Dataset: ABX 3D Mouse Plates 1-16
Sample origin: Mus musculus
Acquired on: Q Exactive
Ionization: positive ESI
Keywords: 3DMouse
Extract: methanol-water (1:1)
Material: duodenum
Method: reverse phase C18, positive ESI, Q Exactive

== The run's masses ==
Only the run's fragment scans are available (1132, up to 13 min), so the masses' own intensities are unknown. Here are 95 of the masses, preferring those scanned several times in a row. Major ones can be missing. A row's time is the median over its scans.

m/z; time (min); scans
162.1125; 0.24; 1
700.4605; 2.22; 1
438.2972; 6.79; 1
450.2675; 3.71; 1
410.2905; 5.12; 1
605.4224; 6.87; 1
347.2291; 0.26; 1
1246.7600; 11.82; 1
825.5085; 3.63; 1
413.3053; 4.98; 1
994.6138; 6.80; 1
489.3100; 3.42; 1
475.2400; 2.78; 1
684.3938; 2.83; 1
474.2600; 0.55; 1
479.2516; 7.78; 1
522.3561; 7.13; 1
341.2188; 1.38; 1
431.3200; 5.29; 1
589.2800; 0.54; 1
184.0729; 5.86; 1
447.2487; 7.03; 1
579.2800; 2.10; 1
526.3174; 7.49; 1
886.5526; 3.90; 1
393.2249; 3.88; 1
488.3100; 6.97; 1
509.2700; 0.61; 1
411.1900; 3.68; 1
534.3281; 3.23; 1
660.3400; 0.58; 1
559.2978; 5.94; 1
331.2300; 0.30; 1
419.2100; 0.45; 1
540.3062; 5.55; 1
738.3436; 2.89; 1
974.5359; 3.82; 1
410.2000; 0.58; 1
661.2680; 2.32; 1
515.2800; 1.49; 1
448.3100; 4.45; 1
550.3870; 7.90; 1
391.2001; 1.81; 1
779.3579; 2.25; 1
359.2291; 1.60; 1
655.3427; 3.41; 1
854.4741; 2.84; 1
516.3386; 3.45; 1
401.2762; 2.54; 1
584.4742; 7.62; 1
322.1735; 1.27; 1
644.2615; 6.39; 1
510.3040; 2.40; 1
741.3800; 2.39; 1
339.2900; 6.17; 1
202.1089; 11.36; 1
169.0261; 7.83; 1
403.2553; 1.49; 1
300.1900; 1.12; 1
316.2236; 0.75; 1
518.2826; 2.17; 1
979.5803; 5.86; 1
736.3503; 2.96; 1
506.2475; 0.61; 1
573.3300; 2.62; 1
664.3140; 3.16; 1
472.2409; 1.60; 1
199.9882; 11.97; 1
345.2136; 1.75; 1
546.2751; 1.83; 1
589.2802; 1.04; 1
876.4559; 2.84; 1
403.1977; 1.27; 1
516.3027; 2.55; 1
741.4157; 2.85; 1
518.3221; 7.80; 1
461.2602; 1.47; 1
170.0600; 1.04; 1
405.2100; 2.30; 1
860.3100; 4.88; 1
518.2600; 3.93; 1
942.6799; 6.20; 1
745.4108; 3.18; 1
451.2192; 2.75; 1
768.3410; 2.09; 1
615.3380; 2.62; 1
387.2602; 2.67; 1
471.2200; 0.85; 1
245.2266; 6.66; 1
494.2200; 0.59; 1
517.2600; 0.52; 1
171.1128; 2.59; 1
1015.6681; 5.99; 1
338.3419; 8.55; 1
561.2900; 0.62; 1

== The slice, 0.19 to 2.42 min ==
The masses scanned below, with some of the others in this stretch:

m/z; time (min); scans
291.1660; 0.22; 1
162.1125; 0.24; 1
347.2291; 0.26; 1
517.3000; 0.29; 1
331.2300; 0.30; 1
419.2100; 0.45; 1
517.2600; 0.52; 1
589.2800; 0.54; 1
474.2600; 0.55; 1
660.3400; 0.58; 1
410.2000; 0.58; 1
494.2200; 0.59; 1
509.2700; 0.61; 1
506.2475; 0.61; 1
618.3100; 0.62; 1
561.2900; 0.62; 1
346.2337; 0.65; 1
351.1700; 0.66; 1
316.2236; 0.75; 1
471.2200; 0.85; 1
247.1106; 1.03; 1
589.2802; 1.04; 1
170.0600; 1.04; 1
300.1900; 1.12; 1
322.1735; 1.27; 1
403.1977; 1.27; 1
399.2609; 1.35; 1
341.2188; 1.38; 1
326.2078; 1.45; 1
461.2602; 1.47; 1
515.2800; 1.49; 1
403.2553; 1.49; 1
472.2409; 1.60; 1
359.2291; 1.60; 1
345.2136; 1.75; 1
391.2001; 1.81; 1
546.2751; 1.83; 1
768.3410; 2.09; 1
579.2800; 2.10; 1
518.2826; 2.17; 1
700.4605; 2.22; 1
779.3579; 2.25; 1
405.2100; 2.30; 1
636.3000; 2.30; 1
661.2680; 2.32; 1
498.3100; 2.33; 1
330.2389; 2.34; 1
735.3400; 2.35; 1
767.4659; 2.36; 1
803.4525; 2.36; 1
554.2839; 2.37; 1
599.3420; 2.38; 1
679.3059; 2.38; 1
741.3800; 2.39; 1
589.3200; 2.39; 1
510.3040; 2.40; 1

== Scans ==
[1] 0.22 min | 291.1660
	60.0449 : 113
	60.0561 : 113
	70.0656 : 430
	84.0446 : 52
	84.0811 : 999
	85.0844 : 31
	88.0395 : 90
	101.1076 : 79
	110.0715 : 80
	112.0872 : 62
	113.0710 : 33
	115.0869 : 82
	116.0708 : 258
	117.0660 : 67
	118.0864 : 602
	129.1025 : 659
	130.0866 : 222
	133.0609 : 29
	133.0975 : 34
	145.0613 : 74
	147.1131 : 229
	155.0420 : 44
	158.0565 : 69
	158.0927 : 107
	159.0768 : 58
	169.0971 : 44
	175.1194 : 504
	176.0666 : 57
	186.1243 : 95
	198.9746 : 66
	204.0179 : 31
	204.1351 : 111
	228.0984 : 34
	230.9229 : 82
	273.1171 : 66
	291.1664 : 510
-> Tentative composition C11H23N4O5+. Class: Carboxylic acids and derivatives.
Fragment ions: 60.0449: C2H6NO+; 70.0656: C4H8N+; 84.0446: C4H6NO+; 84.0811: C5H10N+; 88.0395: C3H6NO2+; 101.1076: C5H13N2+; 110.0715: C5H8N3+; 112.0872: C5H10N3+; 115.0869: C5H11N2O+; 116.0708: C5H10NO2+; 117.0660: C4H9N2O2+; 118.0864: C5H12NO2+; 130.0866: C6H12NO2+; 145.0613: C5H9N2O3+; 147.1131: C6H15N2O2+; 158.0565: C5H8N3O3+; 158.0927: C6H12N3O2+; 159.0768: C6H11N2O3+; 169.0971: C8H13N2O2+; 175.1194: C6H15N4O2+; 176.0666: C5H10N3O4+; 186.1243: C8H16N3O2+; 204.1351: C8H18N3O3+ (C3H5NO2 lost); 291.1664: precursor
Candidates for C11H22N4O5 [M+H]+, with the chance of each: Ser-Gly-Lys, NCCCCC(NC(=O)CNC(=O)C(N)CO)C(=O)O, p=16%; glycylseryllysine, NCCCCC(NC(=O)C(CO)NC(=O)CN)C(=O)O, p=8%; Ser-Lys-Gly, NCCCCC(NC(=O)C(N)CO)C(=O)NCC(=O)O, p=3%; other, p=73%

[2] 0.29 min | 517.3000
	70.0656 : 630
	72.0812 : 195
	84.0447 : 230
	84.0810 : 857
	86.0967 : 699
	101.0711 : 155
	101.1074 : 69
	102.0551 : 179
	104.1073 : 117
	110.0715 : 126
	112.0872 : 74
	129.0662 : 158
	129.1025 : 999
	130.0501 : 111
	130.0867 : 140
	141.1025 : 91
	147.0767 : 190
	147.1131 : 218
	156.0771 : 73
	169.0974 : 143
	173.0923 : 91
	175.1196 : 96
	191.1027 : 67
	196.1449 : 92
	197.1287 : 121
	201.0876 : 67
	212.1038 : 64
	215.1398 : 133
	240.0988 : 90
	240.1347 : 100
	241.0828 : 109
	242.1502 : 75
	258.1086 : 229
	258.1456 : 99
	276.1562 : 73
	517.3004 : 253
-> Tentative composition C22H41N6O8+.
Fragment ions: 70.0656: C4H8N+; 72.0812: C4H10N+; 84.0447: C4H6NO+; 84.0810: C5H10N+; 86.0967: C5H12N+; 101.0711: C4H9N2O+; 101.1074: C5H13N2+; 102.0551: C4H8NO2+; 104.1073: C5H14NO+; 110.0715: C5H8N3+; 112.0872: C5H10N3+; 129.0662: C5H9N2O2+; 130.0501: C5H8NO3+; 130.0867: C6H12NO2+; 141.1025: C7H13N2O+; 147.0767: C5H11N2O3+; 147.1131: C6H15N2O2+; 156.0771: C6H10N3O2+; 169.0974: C8H13N2O2+; 173.0923: C7H13N2O3+; 175.1196: C6H15N4O2+; 191.1027: C7H15N2O4+; 196.1449: C10H18N3O+; 197.1287: C10H17N2O2+; 201.0876: C8H13N2O4+; 212.1038: C9H14N3O3+; 215.1398: C10H19N2O3+; 240.0988: C10H14N3O4+; 240.1347: C11H18N3O3+; 242.1502: C11H20N3O3+; 258.1086: C10H16N3O5+; 258.1456: C11H20N3O4+; 276.1562: C11H22N3O5+; 517.3004: precursor

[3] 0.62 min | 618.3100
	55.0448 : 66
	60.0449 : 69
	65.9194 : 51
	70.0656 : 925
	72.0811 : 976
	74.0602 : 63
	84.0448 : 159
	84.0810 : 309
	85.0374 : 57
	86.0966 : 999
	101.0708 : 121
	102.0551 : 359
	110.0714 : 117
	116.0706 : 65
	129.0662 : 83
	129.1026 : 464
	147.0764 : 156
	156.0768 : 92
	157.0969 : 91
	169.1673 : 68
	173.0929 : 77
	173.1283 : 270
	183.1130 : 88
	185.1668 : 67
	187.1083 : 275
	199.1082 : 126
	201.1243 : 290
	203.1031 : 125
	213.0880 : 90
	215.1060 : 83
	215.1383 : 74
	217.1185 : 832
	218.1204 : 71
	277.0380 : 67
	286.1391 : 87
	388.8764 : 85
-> Fragments with one fitting formula: 156.0768 C6H10N3O2+, 147.0764 C5H11N2O3+, 129.0662 C5H9N2O2+, 116.0706 C5H10NO2+, 110.0714 C5H8N3+, 102.0551 C4H8NO2+, 101.0708 C4H9N2O+, 86.0966 C5H12N+, 84.0810 C5H10N+, 84.0448 C4H6NO+, 74.0602 C3H8NO+, 72.0811 C4H10N+, 70.0656 C4H8N+, 60.0449 C2H6NO+.

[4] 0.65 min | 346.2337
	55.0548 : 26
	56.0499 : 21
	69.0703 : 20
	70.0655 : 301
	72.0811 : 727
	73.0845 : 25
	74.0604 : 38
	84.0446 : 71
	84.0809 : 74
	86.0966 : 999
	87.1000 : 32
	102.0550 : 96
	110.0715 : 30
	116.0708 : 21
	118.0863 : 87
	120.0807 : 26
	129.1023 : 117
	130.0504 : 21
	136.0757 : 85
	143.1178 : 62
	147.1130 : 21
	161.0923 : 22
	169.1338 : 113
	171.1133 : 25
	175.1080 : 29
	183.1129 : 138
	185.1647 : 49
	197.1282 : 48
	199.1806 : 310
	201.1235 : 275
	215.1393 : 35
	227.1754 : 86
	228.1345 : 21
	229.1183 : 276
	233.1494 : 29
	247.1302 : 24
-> [M+H]+ of C16H31N3O5; a weak lead is Leu-Thr-Ile, CCC(C)C(NC(=O)C(NC(=O)C(N)CC(C)C)C(C)O)C(=O)O or something close to it. Class: Polypeptides.
Fragment ions: 70.0655: C4H8N+; 72.0811: C4H10N+; 84.0446: C4H6NO+; 84.0809: C5H10N+; 86.0966: C5H12N+; 102.0550: C4H8NO2+; 118.0863: C5H12NO2+; 136.0757: C8H10NO+; 143.1178: C7H15N2O+; 169.1338: C9H17N2O+; 183.1129: C9H15N2O2+; 185.1647: C10H21N2O+; 197.1282: C10H17N2O2+; 199.1806: C11H23N2O+; 201.1235: C9H17N2O3+; 227.1754: C12H23N2O2+; 229.1183: C10H17N2O4+

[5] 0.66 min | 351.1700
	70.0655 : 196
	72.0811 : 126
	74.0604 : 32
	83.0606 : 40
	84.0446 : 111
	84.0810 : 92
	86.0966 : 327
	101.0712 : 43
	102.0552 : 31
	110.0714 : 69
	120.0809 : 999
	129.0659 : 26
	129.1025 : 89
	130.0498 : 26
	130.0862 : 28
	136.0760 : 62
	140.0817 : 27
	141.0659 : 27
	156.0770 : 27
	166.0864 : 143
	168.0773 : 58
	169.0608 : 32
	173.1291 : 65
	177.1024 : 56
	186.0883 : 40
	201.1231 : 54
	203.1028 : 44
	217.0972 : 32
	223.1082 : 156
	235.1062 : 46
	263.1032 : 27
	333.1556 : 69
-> Best formula C21H22N2O3 as [M+H]+; not identified further.
Fragment ions: 70.0655: C4H8N+; 72.0811: C4H10N+; 84.0446: C4H6NO+; 84.0810: C5H10N+; 86.0966: C5H12N+; 101.0712: C4H9N2O+; 120.0809: C8H10N+; 136.0760: C8H10NO+; 166.0864: C9H12NO2+; 177.1024: C10H13N2O+; 201.1231: C9H17N2O3+; 223.1082: C11H15N2O3+

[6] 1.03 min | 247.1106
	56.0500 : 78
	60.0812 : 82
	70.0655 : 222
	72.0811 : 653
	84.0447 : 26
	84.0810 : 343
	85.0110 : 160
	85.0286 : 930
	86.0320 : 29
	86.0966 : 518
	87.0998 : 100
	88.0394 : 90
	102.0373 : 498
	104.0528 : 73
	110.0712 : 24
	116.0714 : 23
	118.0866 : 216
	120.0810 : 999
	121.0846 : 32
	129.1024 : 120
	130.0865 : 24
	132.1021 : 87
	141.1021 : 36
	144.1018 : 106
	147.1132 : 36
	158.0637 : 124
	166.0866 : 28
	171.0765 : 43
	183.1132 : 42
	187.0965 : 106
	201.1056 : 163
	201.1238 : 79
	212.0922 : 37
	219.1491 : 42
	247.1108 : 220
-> C10H19N2O3S+; most likely C10H18N2O3S as [M+H]+. No structure assigned.
Fragment ions: 56.0500: C3H6N+; 60.0812: C3H10N+; 70.0655: C4H8N+; 72.0811: C4H10N+; 84.0810: C5H10N+; 85.0110: C4H5S+; 85.0286: C4H5O2+; 86.0966: C5H12N+; 88.0394: C3H6NO2+; 102.0373: C4H8NS+; 104.0528: C4H10NS+; 118.0866: C5H12NO2+; 120.0810: C8H10N+; 132.1021: C6H14NO2+; 144.1018: C7H14NO2+; 158.0637: C7H12NOS+ (C3H7NO2 lost); 171.0765: C7H11N2O3+ (C3H8S lost); 183.1132: C9H15N2O2+ (CH4OS lost); 201.1056: C9H17N2OS+ (CH2O2 lost); 201.1238: C9H17N2O3+ (CH2S lost); 247.1108: precursor

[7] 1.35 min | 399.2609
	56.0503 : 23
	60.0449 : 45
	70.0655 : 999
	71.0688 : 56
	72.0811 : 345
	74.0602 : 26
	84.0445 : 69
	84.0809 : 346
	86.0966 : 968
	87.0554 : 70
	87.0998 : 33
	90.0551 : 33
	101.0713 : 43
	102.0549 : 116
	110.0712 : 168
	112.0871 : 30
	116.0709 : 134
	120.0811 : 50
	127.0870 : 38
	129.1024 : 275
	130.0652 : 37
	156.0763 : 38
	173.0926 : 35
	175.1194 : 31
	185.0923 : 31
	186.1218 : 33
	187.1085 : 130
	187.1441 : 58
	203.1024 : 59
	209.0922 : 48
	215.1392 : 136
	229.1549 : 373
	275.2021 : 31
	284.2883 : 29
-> C19H35N4O5+; most likely C19H34N4O5 as [M+H]+. No structure assigned. A better scan would help confirm this.
Fragment ions: 60.0449: C2H6NO+; 70.0655: C4H8N+; 72.0811: C4H10N+; 84.0445: C4H6NO+; 84.0809: C5H10N+; 86.0966: C5H12N+; 87.0554: C3H7N2O+; 101.0713: C4H9N2O+; 102.0549: C4H8NO2+; 110.0712: C5H8N3+; 116.0709: C5H10NO2+; 120.0811: C8H10N+; 187.1085: C8H15N2O3+; 187.1441: C9H19N2O2+; 203.1024: C8H15N2O4+; 209.0922: C10H13N2O3+; 215.1392: C10H19N2O3+; 229.1549: C11H21N2O3+

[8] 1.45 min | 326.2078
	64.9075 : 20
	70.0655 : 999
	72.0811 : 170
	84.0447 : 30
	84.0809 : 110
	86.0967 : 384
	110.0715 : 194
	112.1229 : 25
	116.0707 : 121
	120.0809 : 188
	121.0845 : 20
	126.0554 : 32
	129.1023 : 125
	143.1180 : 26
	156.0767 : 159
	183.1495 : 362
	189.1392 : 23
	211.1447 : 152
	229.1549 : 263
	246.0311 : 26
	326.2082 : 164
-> C16H28N3O4+; most likely C16H27N3O4 as [M+H]+. No structure assigned.
Fragment ions: 70.0655: C4H8N+; 72.0811: C4H10N+; 84.0809: C5H10N+; 86.0967: C5H12N+; 110.0715: C5H8N3+; 116.0707: C5H10NO2+; 120.0809: C8H10N+; 156.0767: C6H10N3O2+; 183.1495: C10H19N2O+; 211.1447: C11H19N2O2+; 229.1549: C11H21N2O3+ (C5H7NO lost); 326.2082: precursor
Candidates for C16H27N3O4 [M+H]+, with the chance of each: Pro-Ile-Pro, CCC(C)C(NC(=O)C1CCCN1)C(=O)N1CCCC1C(=O)O, p=15%; Ile-Pro-Pro, CCC(C)C(N)C(=O)N1CCCC1C(=O)N1CCCC1C(=O)O, p=8%; Pro-Leu-Pro, CC(C)CC(NC(=O)C1CCCN1)C(=O)N1CCCC1C(=O)O, p=7%; other, p=70%

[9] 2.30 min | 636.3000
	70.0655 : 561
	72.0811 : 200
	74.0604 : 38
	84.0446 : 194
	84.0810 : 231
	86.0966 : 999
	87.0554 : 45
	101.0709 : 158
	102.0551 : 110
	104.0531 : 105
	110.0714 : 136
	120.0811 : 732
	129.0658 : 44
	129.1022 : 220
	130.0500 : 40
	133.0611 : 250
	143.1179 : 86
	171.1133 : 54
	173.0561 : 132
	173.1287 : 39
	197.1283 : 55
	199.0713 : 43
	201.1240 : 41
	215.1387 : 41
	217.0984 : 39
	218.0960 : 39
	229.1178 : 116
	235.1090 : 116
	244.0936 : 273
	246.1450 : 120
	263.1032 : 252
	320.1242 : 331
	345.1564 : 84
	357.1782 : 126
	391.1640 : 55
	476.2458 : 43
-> Fragments with one fitting formula: 173.0561 C6H9N2O4+, 171.1133 C8H15N2O2+, 143.1179 C7H15N2O+, 120.0811 C8H10N+, 110.0714 C5H8N3+, 102.0551 C4H8NO2+, 101.0709 C4H9N2O+, 86.0966 C5H12N+, 84.0810 C5H10N+, 84.0446 C4H6NO+, 72.0811 C4H10N+, 70.0655 C4H8N+.

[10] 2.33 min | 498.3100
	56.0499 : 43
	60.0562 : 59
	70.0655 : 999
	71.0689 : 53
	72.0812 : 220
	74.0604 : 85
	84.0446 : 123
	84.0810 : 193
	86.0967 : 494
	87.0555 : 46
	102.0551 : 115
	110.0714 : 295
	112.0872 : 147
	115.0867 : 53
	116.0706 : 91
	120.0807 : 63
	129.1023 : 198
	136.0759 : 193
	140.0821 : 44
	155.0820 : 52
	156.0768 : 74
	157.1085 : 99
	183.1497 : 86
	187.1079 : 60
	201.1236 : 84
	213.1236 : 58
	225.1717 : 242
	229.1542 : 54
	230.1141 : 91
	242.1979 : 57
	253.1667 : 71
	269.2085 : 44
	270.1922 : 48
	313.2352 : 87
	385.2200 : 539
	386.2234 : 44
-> Fragments with one fitting formula: 157.1085 C6H13N4O+, 156.0768 C6H10N3O2+, 155.0820 C7H11N2O2+, 136.0759 C8H10NO+, 120.0807 C8H10N+, 116.0706 C5H10NO2+, 115.0867 C5H11N2O+, 112.0872 C5H10N3+, 110.0714 C5H8N3+, 102.0551 C4H8NO2+, 86.0967 C5H12N+, 84.0810 C5H10N+, 84.0446 C4H6NO+, 74.0604 C3H8NO+, 72.0812 C4H10N+, 70.0655 C4H8N+.

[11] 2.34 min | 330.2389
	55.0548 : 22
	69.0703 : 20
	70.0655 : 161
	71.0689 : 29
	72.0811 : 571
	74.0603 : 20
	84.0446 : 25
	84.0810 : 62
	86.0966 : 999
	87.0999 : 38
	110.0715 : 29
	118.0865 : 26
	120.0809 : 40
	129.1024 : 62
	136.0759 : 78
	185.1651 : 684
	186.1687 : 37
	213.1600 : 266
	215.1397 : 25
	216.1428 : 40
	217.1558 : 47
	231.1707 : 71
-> C16H32N3O4+; most likely C16H31N3O4 as [M+H]+. No structure assigned.
Fragment ions: 70.0655: C4H8N+; 72.0811: C4H10N+; 84.0810: C5H10N+; 86.0966: C5H12N+; 136.0759: C8H10NO+; 185.1651: C10H21N2O+; 213.1600: C11H21N2O2+; 217.1558: C10H21N2O3+; 231.1707: C11H23N2O3+ (C5H9NO lost)
Candidates for C16H31N3O4 [M+H]+, with the chance of each: Leu-Val-Val, CC(C)CC(N)C(=O)NC(C(=O)NC(C(=O)O)C(C)C)C(C)C, p=11%; Ile-Val-Val, CCC(C)C(N)C(=O)NC(C(=O)NC(C(=O)O)C(C)C)C(C)C, p=5%; Val-Ile-Val, CCC(C)C(NC(=O)C(N)C(C)C)C(=O)NC(C(=O)O)C(C)C, p=5%; Val-Leu-Val, CC(C)CC(NC(=O)C(N)C(C)C)C(=O)NC(C(=O)O)C(C)C, p=3%; other, p=76%

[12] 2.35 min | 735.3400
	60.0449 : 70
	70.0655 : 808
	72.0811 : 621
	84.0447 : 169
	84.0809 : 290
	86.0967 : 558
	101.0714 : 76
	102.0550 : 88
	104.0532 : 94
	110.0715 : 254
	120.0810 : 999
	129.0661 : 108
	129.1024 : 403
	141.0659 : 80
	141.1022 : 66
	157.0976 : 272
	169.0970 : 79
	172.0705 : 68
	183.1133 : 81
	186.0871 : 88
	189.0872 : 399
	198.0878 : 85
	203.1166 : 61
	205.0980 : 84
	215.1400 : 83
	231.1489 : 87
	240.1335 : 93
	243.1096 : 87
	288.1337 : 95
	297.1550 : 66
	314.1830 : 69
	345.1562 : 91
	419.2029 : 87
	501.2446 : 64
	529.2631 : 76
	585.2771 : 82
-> Fragments with one fitting formula: 157.0976 C7H13N2O2+, 141.1022 C7H13N2O+, 141.0659 C6H9N2O2+, 129.0661 C5H9N2O2+, 120.0810 C8H10N+, 110.0715 C5H8N3+, 102.0550 C4H8NO2+, 101.0714 C4H9N2O+, 86.0967 C5H12N+, 84.0809 C5H10N+, 84.0447 C4H6NO+, 72.0811 C4H10N+, 70.0655 C4H8N+, 60.0449 C2H6NO+.

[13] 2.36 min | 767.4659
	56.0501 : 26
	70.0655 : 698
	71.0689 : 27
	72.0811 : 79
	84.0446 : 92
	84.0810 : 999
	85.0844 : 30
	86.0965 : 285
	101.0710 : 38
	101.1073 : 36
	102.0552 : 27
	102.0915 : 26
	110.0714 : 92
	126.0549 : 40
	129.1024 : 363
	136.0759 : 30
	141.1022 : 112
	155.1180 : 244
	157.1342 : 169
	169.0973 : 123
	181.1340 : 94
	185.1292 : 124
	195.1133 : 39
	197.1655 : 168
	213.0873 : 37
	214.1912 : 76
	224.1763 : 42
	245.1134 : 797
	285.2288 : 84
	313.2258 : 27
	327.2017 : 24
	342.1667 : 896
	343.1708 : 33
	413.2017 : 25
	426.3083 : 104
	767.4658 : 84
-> C36H63N8O10+; most likely C36H62N8O10 as [M+H]+. No structure assigned.
Fragment ions: 70.0655: C4H8N+; 72.0811: C4H10N+; 84.0446: C4H6NO+; 84.0810: C5H10N+; 86.0965: C5H12N+; 110.0714: C5H8N3+; 141.1022: C7H13N2O+; 155.1180: C8H15N2O+; 157.1342: C8H17N2O+; 169.0973: C8H13N2O2+; 181.1340: C10H17N2O+; 185.1292: C9H17N2O2+; 197.1655: C11H21N2O+; 214.1912: C11H24N3O+; 224.1763: C12H22N3O+; 245.1134: C10H17N2O5+; 285.2288: C14H29N4O2+; 767.4658: precursor

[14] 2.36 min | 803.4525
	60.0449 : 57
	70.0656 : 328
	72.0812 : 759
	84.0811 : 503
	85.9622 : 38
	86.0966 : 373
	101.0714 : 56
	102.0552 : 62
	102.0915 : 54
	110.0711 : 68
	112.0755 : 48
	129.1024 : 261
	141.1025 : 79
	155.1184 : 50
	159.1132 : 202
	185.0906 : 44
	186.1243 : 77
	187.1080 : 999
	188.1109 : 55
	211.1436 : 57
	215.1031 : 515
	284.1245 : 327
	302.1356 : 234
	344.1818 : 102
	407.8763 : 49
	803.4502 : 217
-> Fragments with one fitting formula: 159.1132 C7H15N2O2+, 155.1184 C8H15N2O+, 141.1025 C7H13N2O+, 110.0711 C5H8N3+, 102.0915 C5H12NO+, 102.0552 C4H8NO2+, 101.0714 C4H9N2O+, 86.0966 C5H12N+, 84.0811 C5H10N+, 72.0812 C4H10N+, 70.0656 C4H8N+, 60.0449 C2H6NO+.

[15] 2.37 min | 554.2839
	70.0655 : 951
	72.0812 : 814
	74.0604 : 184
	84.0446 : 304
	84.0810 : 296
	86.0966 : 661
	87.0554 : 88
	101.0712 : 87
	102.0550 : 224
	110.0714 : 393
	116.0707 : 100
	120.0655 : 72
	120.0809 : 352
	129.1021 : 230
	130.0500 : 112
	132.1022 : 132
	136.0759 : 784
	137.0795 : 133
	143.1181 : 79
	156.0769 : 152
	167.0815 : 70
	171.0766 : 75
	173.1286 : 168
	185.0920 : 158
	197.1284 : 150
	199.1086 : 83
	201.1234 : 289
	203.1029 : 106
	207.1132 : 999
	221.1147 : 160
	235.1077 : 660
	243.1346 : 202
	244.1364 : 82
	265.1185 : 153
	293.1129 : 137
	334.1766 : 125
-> Tentative composition C25H40N5O9+.
Fragment ions: 70.0655: C4H8N+; 72.0812: C4H10N+; 74.0604: C3H8NO+; 84.0446: C4H6NO+; 84.0810: C5H10N+; 86.0966: C5H12N+; 87.0554: C3H7N2O+; 101.0712: C4H9N2O+; 102.0550: C4H8NO2+; 110.0714: C5H8N3+; 116.0707: C5H10NO2+; 120.0655: C4H10NO3+; 120.0809: C8H10N+; 130.0500: C5H8NO3+; 132.1022: C6H14NO2+; 136.0759: C8H10NO+; 143.1181: C7H15N2O+; 156.0769: C6H10N3O2+; 167.0815: C8H11N2O2+; 171.0766: C7H11N2O3+; 173.1286: C8H17N2O2+; 185.0920: C8H13N2O3+; 197.1284: C10H17N2O2+; 199.1086: C9H15N2O3+; 201.1234: C9H17N2O3+; 203.1029: C8H15N2O4+; 207.1132: C11H15N2O2+; 235.1077: C12H15N2O3+; 243.1346: C11H19N2O4+; 265.1185: C13H17N2O4+; 293.1129: C14H17N2O5+; 334.1766: C17H24N3O4+

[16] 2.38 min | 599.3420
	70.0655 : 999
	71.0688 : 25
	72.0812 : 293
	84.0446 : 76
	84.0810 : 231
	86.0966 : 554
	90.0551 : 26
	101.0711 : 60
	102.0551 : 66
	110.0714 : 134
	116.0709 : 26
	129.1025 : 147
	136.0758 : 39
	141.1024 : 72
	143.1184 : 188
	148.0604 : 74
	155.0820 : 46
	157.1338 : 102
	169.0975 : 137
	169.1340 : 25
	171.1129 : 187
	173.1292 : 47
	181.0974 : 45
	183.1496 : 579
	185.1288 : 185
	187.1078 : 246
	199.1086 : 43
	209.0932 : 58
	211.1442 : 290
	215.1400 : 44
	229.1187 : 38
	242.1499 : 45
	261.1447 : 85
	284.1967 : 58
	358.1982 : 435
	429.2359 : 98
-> Tentative composition C27H47N6O9+.
Fragment ions: 70.0655: C4H8N+; 72.0812: C4H10N+; 84.0446: C4H6NO+; 84.0810: C5H10N+; 86.0966: C5H12N+; 101.0711: C4H9N2O+; 102.0551: C4H8NO2+; 110.0714: C5H8N3+; 141.1024: C7H13N2O+; 143.1184: C7H15N2O+; 148.0604: C5H10NO4+; 155.0820: C7H11N2O2+; 157.1338: C8H17N2O+; 169.0975: C8H13N2O2+; 171.1129: C8H15N2O2+; 173.1292: C8H17N2O2+; 181.0974: C9H13N2O2+; 183.1496: C10H19N2O+; 185.1288: C9H17N2O2+; 187.1078: C8H15N2O3+; 199.1086: C9H15N2O3+; 209.0932: C10H13N2O3+; 211.1442: C11H19N2O2+; 215.1400: C10H19N2O3+; 242.1499: C11H20N3O3+; 261.1447: C11H21N2O5+; 284.1967: C14H26N3O3+; 358.1982: C16H28N3O6+; 429.2359: C19H33N4O7+

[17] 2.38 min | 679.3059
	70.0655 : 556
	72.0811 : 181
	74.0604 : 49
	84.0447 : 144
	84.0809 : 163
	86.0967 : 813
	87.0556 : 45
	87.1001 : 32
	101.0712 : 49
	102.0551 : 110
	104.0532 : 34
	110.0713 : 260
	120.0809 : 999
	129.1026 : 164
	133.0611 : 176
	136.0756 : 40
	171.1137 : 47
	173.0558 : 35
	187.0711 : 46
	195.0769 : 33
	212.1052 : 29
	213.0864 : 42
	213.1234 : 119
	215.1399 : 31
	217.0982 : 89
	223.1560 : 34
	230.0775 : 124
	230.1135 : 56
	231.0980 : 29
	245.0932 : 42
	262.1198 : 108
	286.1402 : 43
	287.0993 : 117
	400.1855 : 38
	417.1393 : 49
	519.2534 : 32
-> Fragments with one fitting formula: 120.0809 C8H10N+, 110.0713 C5H8N3+, 102.0551 C4H8NO2+, 86.0967 C5H12N+, 84.0809 C5H10N+, 84.0447 C4H6NO+, 72.0811 C4H10N+, 70.0655 C4H8N+.

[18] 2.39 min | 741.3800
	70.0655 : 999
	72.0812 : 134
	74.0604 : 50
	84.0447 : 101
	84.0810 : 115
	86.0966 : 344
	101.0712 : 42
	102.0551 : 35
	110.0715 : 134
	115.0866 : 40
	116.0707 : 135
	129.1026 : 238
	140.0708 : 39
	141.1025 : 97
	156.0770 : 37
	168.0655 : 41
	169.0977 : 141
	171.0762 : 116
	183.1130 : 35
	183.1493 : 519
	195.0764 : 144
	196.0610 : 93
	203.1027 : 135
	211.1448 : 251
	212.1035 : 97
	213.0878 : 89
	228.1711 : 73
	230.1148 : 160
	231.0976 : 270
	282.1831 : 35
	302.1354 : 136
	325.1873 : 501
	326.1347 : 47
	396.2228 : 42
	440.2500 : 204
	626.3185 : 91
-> C32H53N8O12+; most likely C32H52N8O12 as [M+H]+. No structure assigned.
Fragment ions: 70.0655: C4H8N+; 72.0812: C4H10N+; 74.0604: C3H8NO+; 84.0447: C4H6NO+; 84.0810: C5H10N+; 86.0966: C5H12N+; 101.0712: C4H9N2O+; 110.0715: C5H8N3+; 116.0707: C5H10NO2+; 141.1025: C7H13N2O+; 168.0655: C8H10NO3+; 169.0977: C8H13N2O2+; 171.0762: C7H11N2O3+; 183.1493: C10H19N2O+; 195.0764: C9H11N2O3+; 196.0610: C9H10NO4+; 203.1027: C8H15N2O4+; 211.1448: C11H19N2O2+; 212.1035: C9H14N3O3+; 228.1711: C11H22N3O2+; 231.0976: C9H15N2O5+; 326.1347: C14H20N3O6+; 396.2228: C17H34NO9+
Candidates for C32H52N8O12 [M+H]+, with the chance of each: CC(C)CC(NC(=O)C1CCCN1C(=O)C(C)NC(=O)C(CCC(=O)O)NC(=O)C(N)C(C)O)C(=O)NC(CC(N)=O)C(=O)N1CCCC1C(=O)O (in silico), p=12%; other, p=88%

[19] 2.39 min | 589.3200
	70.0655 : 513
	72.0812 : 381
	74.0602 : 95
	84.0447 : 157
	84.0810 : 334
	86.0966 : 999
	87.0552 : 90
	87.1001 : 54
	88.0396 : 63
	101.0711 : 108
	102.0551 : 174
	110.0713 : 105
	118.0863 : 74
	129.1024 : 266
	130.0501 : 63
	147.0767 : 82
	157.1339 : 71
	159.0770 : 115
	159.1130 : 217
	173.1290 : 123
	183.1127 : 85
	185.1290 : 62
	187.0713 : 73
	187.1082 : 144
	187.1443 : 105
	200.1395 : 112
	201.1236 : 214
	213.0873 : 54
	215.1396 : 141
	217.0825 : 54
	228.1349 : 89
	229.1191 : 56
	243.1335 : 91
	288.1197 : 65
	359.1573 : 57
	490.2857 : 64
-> Fragments with one fitting formula: 173.1290 C8H17N2O2+, 159.1130 C7H15N2O2+, 159.0770 C6H11N2O3+, 157.1339 C8H17N2O+, 147.0767 C5H11N2O3+, 130.0501 C5H8NO3+, 118.0863 C5H12NO2+, 110.0713 C5H8N3+, 102.0551 C4H8NO2+, 101.0711 C4H9N2O+, 88.0396 C3H6NO2+, 87.0552 C3H7N2O+, 86.0966 C5H12N+, 84.0810 C5H10N+, 84.0447 C4H6NO+, 74.0602 C3H8NO+, 72.0812 C4H10N+, 70.0655 C4H8N+. Ranked ion formulas (unconfirmed): C25H45N6O10+, score 0.23.

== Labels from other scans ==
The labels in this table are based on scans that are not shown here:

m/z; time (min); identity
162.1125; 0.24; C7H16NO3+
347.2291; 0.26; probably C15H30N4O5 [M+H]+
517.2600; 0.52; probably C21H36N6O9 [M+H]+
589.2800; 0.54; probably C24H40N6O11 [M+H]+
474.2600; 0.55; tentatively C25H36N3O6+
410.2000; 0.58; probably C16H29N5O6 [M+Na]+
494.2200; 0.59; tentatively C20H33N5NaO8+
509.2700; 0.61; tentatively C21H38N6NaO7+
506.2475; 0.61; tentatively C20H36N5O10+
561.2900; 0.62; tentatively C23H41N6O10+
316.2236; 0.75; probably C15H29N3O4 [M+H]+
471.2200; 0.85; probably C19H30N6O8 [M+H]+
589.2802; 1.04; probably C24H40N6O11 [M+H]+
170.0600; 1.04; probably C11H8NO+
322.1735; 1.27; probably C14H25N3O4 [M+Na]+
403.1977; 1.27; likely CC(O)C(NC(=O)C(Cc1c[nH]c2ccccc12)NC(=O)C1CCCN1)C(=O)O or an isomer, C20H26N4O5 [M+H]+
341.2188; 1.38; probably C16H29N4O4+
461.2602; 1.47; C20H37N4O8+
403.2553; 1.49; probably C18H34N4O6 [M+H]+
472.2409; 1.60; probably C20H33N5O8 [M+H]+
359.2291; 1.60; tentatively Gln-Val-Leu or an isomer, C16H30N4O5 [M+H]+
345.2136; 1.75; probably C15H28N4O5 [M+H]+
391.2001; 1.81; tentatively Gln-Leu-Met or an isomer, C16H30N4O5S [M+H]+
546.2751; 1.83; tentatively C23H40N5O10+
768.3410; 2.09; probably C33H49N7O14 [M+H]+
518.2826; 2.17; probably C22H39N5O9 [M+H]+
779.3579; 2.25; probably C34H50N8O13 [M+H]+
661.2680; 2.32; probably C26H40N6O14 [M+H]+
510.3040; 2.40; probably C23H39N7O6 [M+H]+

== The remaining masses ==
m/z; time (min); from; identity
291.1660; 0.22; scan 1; tentatively C11H23N4O5+
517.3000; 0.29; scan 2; tentatively C22H41N6O8+
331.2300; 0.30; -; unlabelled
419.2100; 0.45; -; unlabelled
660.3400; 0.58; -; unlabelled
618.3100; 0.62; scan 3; unlabelled
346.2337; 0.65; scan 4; tentatively Leu-Thr-Ile or an isomer, C16H31N3O5 [M+H]+
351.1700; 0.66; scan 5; probably C21H22N2O3 [M+H]+
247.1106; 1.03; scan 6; probably C10H18N2O3S [M+H]+
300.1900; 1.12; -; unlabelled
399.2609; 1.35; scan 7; probably C19H34N4O5 [M+H]+
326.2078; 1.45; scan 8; probably C16H27N3O4 [M+H]+
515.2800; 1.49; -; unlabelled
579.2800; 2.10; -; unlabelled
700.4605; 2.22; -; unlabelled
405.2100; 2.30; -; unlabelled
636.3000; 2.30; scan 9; unlabelled
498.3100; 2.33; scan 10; unlabelled
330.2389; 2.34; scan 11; probably C16H31N3O4 [M+H]+
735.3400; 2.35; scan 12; unlabelled
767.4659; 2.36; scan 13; probably C36H62N8O10 [M+H]+
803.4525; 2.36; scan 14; unlabelled
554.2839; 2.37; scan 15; tentatively C25H40N5O9+
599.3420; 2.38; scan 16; tentatively C27H47N6O9+
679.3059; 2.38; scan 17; unlabelled
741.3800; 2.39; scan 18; probably C32H52N8O12 [M+H]+
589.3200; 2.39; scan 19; unlabelled